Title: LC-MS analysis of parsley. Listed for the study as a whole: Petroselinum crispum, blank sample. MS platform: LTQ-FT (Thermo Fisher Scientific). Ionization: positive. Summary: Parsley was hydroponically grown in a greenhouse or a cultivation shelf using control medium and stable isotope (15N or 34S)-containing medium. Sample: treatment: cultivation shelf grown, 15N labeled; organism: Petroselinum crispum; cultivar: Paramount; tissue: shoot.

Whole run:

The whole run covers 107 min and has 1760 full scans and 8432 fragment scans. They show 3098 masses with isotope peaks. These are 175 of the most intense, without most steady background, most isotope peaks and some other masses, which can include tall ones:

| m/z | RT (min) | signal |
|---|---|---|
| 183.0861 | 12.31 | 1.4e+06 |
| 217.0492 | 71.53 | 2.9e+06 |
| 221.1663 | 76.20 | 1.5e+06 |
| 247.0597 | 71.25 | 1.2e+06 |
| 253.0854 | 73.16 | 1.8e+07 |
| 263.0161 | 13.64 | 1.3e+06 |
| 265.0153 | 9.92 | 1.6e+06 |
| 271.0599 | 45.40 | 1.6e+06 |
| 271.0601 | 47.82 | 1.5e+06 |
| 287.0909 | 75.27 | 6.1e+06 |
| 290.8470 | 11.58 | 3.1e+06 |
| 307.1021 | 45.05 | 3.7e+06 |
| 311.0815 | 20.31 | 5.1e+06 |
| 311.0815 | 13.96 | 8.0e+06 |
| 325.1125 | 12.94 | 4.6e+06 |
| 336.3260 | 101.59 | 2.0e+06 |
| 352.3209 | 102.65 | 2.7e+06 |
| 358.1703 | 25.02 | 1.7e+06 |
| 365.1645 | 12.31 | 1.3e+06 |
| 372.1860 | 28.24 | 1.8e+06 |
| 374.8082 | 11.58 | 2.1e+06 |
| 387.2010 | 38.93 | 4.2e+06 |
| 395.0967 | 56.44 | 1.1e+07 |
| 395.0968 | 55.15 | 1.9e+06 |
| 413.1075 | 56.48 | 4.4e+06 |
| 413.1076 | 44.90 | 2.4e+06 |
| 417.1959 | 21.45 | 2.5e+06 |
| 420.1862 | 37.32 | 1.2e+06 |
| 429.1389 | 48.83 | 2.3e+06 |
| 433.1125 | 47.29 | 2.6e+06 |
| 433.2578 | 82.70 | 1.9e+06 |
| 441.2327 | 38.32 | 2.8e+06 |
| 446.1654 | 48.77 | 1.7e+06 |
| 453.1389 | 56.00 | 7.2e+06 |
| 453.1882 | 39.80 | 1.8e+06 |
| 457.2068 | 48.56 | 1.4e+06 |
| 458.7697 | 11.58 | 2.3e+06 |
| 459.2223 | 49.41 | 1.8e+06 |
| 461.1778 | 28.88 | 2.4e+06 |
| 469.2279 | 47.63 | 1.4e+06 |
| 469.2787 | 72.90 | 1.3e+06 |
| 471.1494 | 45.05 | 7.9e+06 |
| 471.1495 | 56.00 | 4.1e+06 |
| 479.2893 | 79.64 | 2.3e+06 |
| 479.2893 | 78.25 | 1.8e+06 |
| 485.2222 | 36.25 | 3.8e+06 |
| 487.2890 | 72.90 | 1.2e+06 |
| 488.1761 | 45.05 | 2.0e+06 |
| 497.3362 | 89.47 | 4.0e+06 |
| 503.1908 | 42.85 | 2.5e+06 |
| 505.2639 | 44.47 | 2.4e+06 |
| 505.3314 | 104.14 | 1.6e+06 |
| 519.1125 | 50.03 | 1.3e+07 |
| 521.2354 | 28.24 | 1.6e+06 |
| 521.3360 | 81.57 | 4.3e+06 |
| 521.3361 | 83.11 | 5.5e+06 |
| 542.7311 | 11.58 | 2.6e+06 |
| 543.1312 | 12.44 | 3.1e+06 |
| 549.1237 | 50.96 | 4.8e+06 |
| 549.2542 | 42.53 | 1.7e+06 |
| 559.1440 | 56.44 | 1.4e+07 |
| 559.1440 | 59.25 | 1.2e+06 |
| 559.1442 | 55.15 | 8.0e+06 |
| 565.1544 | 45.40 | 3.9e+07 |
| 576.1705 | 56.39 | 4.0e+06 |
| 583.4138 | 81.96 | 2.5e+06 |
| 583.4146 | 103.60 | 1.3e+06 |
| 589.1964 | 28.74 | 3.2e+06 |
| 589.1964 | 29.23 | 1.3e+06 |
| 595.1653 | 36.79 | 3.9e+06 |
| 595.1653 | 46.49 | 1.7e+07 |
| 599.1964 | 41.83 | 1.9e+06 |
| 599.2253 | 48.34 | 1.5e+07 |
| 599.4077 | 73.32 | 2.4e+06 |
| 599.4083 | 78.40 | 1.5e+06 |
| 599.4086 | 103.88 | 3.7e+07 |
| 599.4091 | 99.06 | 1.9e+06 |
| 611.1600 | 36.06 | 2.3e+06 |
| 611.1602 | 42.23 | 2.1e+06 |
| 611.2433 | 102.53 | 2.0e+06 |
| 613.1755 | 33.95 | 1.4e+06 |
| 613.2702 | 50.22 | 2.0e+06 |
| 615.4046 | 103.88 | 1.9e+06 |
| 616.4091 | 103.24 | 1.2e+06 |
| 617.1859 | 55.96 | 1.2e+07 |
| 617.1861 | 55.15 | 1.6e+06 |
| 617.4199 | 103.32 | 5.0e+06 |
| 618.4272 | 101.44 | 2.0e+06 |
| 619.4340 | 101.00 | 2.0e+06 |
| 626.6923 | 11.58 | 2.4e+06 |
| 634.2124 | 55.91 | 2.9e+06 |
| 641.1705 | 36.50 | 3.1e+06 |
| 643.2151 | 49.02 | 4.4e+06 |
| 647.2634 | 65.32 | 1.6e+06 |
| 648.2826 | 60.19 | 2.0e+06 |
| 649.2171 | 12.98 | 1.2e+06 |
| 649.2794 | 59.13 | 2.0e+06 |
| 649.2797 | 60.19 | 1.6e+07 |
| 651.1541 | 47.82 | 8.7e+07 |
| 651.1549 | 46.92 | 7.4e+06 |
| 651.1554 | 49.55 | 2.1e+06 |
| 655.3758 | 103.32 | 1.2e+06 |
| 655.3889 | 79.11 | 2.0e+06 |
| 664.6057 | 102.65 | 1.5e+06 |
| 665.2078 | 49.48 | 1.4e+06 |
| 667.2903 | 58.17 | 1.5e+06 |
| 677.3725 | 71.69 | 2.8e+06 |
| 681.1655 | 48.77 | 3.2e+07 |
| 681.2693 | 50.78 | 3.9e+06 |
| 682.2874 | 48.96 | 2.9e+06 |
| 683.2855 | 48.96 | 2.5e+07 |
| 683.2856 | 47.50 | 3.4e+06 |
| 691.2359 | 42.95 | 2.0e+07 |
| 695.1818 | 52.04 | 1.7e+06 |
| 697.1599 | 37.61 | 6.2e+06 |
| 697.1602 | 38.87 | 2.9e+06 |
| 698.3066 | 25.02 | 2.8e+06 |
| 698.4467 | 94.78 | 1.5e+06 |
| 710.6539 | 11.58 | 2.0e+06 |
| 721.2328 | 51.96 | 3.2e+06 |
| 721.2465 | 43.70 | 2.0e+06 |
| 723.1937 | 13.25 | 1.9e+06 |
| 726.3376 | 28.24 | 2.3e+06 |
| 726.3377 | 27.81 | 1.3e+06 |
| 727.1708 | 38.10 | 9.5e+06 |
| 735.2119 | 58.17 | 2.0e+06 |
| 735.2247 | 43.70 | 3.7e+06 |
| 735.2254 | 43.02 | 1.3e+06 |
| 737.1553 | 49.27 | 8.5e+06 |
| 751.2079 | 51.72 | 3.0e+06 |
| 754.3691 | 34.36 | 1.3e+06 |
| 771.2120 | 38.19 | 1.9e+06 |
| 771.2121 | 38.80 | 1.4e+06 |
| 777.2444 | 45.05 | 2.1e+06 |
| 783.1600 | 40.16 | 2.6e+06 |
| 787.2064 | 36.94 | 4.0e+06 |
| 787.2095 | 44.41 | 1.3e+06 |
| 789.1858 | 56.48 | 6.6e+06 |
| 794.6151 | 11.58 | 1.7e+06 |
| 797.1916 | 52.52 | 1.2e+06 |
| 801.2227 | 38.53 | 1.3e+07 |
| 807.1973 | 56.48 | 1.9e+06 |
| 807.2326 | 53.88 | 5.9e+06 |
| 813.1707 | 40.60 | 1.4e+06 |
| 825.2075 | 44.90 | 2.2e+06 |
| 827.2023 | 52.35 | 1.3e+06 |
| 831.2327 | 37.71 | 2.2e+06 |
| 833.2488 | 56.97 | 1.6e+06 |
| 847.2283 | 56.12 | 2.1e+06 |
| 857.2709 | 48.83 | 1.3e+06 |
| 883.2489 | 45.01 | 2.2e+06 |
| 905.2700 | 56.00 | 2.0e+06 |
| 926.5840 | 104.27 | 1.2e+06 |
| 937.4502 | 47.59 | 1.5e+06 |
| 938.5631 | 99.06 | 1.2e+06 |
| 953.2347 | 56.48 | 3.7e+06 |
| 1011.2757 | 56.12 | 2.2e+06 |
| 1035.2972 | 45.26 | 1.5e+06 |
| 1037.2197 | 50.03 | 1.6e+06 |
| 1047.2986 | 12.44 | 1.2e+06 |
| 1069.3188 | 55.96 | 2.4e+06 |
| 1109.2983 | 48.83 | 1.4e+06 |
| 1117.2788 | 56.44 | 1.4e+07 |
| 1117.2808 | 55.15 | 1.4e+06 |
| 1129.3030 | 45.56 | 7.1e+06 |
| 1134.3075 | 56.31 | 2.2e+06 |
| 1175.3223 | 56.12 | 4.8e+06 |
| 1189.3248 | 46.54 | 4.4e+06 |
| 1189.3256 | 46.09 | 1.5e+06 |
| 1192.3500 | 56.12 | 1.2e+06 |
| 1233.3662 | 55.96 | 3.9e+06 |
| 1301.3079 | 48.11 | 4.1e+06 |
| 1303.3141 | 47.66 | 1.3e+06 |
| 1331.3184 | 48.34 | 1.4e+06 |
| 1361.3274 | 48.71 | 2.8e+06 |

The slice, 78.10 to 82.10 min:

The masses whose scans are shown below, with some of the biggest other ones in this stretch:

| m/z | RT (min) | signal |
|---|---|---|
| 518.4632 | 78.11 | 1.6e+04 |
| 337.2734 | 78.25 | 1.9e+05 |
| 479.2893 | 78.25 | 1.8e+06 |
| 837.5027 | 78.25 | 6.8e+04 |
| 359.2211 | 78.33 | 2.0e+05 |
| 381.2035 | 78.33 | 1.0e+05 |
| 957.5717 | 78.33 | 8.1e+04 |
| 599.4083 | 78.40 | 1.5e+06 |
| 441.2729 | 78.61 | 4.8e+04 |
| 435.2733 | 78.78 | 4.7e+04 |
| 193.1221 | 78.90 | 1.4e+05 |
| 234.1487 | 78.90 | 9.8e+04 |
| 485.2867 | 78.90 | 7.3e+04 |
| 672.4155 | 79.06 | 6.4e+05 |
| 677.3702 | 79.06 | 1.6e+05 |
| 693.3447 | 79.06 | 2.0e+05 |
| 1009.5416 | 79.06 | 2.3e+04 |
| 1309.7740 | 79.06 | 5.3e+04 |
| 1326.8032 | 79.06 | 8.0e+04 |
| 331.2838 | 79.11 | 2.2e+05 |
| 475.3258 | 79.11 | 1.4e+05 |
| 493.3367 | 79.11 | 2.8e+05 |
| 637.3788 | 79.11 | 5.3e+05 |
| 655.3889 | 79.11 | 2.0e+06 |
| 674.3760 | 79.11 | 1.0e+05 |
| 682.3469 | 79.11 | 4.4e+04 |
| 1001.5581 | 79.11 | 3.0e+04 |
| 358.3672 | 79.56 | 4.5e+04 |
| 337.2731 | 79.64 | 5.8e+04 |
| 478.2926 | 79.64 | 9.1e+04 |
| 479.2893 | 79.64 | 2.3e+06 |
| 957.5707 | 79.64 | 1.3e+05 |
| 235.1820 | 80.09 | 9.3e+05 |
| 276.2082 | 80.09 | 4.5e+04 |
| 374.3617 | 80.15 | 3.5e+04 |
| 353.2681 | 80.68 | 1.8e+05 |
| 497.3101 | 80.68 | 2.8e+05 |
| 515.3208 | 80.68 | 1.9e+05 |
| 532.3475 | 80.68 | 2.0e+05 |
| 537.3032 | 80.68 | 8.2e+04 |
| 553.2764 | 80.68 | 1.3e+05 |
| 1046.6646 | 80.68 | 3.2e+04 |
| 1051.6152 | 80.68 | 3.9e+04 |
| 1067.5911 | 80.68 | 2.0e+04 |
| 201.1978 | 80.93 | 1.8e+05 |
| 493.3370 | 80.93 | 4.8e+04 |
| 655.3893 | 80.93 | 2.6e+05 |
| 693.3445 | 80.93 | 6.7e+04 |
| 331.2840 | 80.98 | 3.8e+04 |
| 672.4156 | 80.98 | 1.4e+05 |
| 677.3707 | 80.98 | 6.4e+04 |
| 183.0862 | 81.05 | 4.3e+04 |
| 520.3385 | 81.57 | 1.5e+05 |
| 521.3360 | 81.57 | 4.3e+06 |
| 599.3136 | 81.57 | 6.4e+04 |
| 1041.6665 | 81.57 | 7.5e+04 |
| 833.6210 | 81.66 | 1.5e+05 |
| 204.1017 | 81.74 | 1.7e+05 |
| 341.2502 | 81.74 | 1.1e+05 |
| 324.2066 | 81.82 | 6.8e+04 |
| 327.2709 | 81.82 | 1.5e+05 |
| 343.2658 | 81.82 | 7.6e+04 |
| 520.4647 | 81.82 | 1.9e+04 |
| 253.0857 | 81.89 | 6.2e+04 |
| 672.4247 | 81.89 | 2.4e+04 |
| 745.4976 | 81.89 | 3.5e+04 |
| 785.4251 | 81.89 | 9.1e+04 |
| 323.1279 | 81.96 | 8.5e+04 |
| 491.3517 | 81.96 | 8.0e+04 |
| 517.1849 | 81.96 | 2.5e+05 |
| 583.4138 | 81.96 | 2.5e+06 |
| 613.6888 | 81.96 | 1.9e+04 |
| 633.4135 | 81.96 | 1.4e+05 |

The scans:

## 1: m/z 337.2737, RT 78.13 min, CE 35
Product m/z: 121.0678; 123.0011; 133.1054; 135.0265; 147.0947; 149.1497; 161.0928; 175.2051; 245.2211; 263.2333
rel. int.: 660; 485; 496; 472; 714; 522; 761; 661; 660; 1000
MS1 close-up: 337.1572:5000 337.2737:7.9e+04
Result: Tentative composition C21H37O3+. Some main peaks are unassigned, so the spectrum may be mixed.

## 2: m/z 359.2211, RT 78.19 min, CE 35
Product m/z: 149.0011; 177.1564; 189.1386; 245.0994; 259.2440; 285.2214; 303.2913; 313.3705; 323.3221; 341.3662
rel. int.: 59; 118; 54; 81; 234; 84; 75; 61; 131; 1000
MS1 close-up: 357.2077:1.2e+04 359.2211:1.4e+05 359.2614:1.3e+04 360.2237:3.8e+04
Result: Tentative composition C22H31O4+. A better scan would help confirm this. Some main peaks are unassigned, so the spectrum may be mixed.

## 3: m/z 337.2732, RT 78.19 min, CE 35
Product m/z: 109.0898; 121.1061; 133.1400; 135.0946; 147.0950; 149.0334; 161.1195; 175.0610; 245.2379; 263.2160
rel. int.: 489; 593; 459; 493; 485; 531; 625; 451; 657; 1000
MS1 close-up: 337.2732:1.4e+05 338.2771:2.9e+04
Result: Tentative composition C21H37O3+. A better scan would help confirm this. Some main peaks are unassigned, so the spectrum may be mixed.

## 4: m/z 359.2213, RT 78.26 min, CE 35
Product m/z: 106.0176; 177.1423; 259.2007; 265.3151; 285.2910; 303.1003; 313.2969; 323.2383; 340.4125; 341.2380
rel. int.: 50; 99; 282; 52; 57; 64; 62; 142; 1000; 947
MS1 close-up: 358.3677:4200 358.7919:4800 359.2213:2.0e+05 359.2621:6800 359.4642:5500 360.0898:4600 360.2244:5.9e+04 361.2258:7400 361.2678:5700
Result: Tentative composition C22H31O4+. A better scan would help confirm this. Some main peaks are unassigned, so the spectrum may be mixed.

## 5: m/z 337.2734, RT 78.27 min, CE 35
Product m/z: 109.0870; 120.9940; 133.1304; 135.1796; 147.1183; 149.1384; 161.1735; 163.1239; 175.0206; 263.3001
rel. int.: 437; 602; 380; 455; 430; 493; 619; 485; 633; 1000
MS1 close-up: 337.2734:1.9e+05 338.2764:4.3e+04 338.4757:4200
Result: Tentative composition C21H37O3+. Some main peaks are unassigned, so the spectrum may be mixed.

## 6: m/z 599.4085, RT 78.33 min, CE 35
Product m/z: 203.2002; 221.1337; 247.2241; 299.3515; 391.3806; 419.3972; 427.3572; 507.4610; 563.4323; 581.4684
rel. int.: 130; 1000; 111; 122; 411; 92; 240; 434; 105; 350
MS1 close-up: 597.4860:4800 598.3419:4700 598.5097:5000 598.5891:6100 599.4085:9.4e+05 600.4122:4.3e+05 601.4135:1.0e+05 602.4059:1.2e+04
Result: Tentative composition C40H55O4+.

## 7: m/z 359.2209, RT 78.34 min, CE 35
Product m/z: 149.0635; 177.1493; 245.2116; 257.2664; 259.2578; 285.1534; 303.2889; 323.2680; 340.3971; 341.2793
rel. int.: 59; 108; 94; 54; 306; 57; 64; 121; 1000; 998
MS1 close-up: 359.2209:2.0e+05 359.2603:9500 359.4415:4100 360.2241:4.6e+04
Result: Tentative composition C22H31O4+. A better scan would help confirm this. Some main peaks are unassigned, so the spectrum may be mixed.

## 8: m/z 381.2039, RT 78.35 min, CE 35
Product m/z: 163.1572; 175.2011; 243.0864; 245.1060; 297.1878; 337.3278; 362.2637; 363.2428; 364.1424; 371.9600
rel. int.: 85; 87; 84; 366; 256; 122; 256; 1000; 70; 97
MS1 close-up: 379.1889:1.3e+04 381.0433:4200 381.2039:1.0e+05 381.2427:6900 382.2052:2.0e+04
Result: Tentative composition C22H30NaO4+. Another ion of the same compound would help confirm this. Some main peaks are unassigned, so the spectrum may be mixed.

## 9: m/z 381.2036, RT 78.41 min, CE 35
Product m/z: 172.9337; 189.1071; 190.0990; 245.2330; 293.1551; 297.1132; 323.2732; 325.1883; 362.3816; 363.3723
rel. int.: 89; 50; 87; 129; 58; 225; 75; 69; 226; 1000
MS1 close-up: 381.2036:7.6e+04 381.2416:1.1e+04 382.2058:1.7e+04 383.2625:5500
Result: Tentative composition C22H30NaO4+. Another ion of the same compound would help confirm this. Some main peaks are unassigned, so the spectrum may be mixed.

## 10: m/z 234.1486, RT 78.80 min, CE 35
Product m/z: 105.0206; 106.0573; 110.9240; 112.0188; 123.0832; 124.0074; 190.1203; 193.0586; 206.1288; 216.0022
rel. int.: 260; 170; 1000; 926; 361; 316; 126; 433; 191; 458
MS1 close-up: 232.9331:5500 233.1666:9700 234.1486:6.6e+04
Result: Tentative composition C14H20NO2+. Some main peaks are unassigned, so the spectrum may be mixed.

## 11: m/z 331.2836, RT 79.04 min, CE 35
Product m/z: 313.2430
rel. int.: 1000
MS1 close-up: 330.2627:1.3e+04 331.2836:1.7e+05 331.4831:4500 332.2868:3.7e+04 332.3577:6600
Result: Tentative composition C19H39O4+. A better scan would help confirm this. Some main peaks are unassigned, so the spectrum may be mixed.

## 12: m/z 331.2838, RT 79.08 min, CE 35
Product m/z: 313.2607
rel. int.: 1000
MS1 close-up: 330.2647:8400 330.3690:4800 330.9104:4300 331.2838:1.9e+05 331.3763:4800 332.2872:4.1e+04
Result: Tentative composition C19H39O4+. A better scan would help confirm this. Some main peaks are unassigned, so the spectrum may be mixed.

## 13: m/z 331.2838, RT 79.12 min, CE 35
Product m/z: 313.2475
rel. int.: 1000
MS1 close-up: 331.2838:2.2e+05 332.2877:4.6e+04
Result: Tentative composition C19H39O4+. A better scan would help confirm this. Some main peaks are unassigned, so the spectrum may be mixed.

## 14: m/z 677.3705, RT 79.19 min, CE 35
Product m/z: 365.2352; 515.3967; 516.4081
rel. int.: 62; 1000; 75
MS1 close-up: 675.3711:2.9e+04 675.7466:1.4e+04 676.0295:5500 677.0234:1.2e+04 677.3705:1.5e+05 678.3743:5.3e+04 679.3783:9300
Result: Formula candidates: C35H60NaO7P2+, score 0.42.

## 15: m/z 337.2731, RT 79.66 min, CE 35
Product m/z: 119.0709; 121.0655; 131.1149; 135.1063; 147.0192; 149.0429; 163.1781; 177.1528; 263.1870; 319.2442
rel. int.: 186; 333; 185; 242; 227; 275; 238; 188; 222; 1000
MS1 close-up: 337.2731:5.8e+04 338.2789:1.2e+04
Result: Small ions: 121.0655 C8H9O+, 119.0709 C5H11O3+.

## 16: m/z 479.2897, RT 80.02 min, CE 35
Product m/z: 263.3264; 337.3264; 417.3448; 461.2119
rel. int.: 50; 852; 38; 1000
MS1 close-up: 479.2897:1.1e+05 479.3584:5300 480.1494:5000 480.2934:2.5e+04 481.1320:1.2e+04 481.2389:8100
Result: Tentative composition C29H39N2O4+. Some main peaks are unassigned, so the spectrum may be mixed.

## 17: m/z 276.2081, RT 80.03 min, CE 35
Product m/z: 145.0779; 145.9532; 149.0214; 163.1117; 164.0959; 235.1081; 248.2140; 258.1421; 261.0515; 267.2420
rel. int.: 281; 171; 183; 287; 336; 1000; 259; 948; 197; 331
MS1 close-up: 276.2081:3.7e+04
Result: Neutral losses: CO to 248.2140. Small ions: 163.1117 C11H15O+.

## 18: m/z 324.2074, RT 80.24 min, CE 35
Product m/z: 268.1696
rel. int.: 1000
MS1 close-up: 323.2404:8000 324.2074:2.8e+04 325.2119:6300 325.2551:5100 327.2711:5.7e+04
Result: Tentative composition C20H26N3O+. A better scan would help confirm this.
Fragment ions: 268.1696: C18H22NO+

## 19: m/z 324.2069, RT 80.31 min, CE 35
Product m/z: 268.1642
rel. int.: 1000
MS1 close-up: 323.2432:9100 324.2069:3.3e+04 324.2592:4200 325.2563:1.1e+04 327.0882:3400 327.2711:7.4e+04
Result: Tentative composition C20H26N3O+. A better scan would help confirm this. Some main peaks are unassigned, so the spectrum may be mixed.

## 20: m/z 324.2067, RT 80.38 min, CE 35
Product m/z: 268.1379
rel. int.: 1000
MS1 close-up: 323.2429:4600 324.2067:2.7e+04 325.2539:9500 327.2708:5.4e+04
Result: Tentative composition C20H26N3O+. A better scan would help confirm this. Some main peaks are unassigned, so the spectrum may be mixed.

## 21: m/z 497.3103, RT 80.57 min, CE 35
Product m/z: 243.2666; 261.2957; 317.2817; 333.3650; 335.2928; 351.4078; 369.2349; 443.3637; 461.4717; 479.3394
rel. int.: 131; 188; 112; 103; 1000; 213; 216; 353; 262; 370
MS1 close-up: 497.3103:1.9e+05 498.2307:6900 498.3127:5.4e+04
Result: Tentative composition C27H45O8+. Some main peaks are unassigned, so the spectrum may be mixed.

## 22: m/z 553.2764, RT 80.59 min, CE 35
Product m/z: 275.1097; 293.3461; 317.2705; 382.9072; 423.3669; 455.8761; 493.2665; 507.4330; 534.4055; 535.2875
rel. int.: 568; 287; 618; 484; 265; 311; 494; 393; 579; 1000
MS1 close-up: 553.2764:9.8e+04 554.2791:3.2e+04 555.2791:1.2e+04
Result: Tentative composition C30H42NaO8+. Some main peaks are unassigned, so the spectrum may be mixed.

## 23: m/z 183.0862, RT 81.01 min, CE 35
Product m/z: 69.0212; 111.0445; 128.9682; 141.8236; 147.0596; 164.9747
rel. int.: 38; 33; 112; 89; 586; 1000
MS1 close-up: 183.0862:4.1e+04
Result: Tentative composition C6H15O6+. A better scan would help confirm this. Some main peaks are unassigned, so the spectrum may be mixed.

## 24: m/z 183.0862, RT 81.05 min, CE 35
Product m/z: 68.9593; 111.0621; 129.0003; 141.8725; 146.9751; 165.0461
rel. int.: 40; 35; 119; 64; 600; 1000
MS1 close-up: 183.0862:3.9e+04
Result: Tentative composition C6H15O6+. A better scan would help confirm this. Some main peaks are unassigned, so the spectrum may be mixed.

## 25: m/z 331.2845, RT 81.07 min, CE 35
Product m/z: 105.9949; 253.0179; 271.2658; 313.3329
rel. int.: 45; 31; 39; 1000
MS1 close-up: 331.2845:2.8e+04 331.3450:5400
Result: Tentative composition C19H39O4+. A better scan would help confirm this. Some main peaks are unassigned, so the spectrum may be mixed.

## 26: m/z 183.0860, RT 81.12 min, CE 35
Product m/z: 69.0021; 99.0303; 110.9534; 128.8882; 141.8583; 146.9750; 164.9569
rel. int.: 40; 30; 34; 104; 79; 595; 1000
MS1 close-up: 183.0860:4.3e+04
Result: Tentative composition C6H15O6+. A better scan would help confirm this. Some main peaks are unassigned, so the spectrum may be mixed.

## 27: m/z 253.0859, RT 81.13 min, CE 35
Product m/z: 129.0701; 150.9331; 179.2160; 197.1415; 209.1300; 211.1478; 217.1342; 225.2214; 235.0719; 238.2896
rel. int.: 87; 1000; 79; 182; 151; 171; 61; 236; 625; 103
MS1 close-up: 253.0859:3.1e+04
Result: Tentative composition C16H13O3+. Some main peaks are unassigned, so the spectrum may be mixed.

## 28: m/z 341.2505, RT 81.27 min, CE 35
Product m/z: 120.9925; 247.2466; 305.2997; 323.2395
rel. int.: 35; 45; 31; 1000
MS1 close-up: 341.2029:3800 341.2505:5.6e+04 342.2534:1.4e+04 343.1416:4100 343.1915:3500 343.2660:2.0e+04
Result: Neutral losses: H2O to 323.2395. Formula candidates: C20H37O2S+, score 0.22.

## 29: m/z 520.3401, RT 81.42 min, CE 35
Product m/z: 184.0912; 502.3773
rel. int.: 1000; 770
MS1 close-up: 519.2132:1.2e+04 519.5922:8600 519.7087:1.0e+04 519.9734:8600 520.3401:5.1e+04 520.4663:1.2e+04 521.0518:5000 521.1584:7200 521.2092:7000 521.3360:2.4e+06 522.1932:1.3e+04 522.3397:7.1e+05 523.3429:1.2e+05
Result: Tentative composition C26H51NO7P+. A better scan would help confirm this. Some main peaks are unassigned, so the spectrum may be mixed.

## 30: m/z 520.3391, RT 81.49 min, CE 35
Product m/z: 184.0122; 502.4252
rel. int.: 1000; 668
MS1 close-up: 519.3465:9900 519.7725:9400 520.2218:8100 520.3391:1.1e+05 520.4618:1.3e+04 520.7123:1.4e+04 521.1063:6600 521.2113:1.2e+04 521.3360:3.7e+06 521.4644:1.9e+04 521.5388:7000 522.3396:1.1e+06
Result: Tentative composition C26H51NO7P+. A better scan would help confirm this.

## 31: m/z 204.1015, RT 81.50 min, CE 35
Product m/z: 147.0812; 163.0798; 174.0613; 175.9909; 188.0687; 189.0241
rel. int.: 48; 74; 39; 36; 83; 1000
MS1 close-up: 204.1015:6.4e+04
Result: Tentative composition C12H14NO2+. A better scan would help confirm this. Some main peaks are unassigned, so the spectrum may be mixed.

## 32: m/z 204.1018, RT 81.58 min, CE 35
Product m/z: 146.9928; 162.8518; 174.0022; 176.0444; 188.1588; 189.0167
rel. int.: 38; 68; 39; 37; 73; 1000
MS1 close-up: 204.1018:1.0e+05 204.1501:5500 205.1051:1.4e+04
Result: Tentative composition C12H14NO2+. A better scan would help confirm this. Some main peaks are unassigned, so the spectrum may be mixed.

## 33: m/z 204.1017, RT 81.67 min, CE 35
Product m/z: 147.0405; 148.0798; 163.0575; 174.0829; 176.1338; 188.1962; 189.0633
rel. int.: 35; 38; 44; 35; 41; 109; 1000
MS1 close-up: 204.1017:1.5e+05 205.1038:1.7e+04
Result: Tentative composition C12H14NO2+. A better scan would help confirm this. Some main peaks are unassigned, so the spectrum may be mixed.

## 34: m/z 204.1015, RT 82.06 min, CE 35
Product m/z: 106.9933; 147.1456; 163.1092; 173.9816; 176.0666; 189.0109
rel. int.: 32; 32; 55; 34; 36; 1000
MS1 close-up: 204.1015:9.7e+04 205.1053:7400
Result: The ion is C12H14NO2+. A better scan would help confirm this. Some main peaks are unassigned, so the spectrum may be mixed.

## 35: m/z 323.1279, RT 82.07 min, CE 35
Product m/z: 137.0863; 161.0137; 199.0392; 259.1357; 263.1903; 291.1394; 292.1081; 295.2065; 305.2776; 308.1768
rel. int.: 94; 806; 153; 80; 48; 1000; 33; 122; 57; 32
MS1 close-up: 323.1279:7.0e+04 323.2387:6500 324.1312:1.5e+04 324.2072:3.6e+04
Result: Tentative composition C20H19O4+.

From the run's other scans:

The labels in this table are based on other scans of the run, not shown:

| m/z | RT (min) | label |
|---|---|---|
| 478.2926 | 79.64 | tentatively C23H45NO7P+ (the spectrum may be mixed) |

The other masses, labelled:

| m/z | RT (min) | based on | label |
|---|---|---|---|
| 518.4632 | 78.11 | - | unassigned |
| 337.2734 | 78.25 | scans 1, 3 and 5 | tentatively C21H37O3+ (the spectrum may be mixed) |
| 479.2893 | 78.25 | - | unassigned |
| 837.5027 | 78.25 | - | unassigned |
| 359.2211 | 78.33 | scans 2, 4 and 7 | tentatively C22H31O4+ (the spectrum may be mixed) |
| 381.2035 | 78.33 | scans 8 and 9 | tentatively C22H30NaO4+ (the spectrum may be mixed) |
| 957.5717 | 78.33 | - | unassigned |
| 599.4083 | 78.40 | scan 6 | tentatively C40H55O4+ |
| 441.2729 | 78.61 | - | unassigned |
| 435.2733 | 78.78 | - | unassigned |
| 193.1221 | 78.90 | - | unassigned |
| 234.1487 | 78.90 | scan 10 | tentatively C14H20NO2+ (the spectrum may be mixed) |
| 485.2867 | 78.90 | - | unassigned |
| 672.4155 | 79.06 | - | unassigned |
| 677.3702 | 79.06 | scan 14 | unassigned |
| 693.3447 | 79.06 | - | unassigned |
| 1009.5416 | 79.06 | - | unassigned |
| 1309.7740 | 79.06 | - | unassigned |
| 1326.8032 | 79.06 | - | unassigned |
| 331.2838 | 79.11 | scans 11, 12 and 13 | tentatively C19H39O4+ (the spectrum may be mixed) |
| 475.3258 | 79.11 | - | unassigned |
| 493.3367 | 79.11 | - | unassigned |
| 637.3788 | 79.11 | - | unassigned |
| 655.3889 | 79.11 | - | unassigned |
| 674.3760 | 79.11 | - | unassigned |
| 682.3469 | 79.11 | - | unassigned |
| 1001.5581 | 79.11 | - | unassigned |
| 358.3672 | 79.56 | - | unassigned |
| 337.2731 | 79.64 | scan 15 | unassigned |
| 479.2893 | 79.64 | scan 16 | tentatively C29H39N2O4+ (the spectrum may be mixed) |
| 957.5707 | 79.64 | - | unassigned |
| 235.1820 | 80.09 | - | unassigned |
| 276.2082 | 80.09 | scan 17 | unassigned |
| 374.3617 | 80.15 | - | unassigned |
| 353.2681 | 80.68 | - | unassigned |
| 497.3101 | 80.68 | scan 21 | tentatively C27H45O8+ (the spectrum may be mixed) |
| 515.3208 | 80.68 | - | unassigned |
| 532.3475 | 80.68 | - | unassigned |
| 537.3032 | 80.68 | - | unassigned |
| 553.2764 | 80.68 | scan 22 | tentatively C30H42NaO8+ (the spectrum may be mixed) |
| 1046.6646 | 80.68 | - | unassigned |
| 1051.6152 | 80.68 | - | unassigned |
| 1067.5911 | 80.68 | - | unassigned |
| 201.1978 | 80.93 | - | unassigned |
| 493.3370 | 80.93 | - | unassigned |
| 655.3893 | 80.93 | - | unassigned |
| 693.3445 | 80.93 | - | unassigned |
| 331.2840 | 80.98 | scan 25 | tentatively C19H39O4+ (the spectrum may be mixed) |
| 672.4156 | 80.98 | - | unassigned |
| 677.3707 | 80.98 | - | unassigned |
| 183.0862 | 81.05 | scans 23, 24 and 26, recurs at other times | tentatively C6H15O6+ (the spectrum may be mixed) (perhaps background, or a peak's tail) |
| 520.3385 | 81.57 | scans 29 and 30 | tentatively C26H51NO7P+ (the spectrum may be mixed) |
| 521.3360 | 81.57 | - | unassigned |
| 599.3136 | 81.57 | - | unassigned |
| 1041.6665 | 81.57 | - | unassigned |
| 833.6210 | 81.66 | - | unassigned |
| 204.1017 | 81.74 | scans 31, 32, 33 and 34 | tentatively C12H14NO2+ (the spectrum may be mixed) |
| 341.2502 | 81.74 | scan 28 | unassigned |
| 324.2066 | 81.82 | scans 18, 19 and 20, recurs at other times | tentatively C20H26N3O+ (perhaps background, or a peak's tail) |
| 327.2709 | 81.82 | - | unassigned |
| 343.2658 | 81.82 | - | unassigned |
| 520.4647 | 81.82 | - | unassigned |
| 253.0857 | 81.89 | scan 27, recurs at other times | tentatively C16H13O3+ (the spectrum may be mixed) (perhaps background, or a peak's tail) |
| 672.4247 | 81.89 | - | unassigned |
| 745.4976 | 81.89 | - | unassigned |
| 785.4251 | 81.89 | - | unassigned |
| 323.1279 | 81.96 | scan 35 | tentatively C20H19O4+ |
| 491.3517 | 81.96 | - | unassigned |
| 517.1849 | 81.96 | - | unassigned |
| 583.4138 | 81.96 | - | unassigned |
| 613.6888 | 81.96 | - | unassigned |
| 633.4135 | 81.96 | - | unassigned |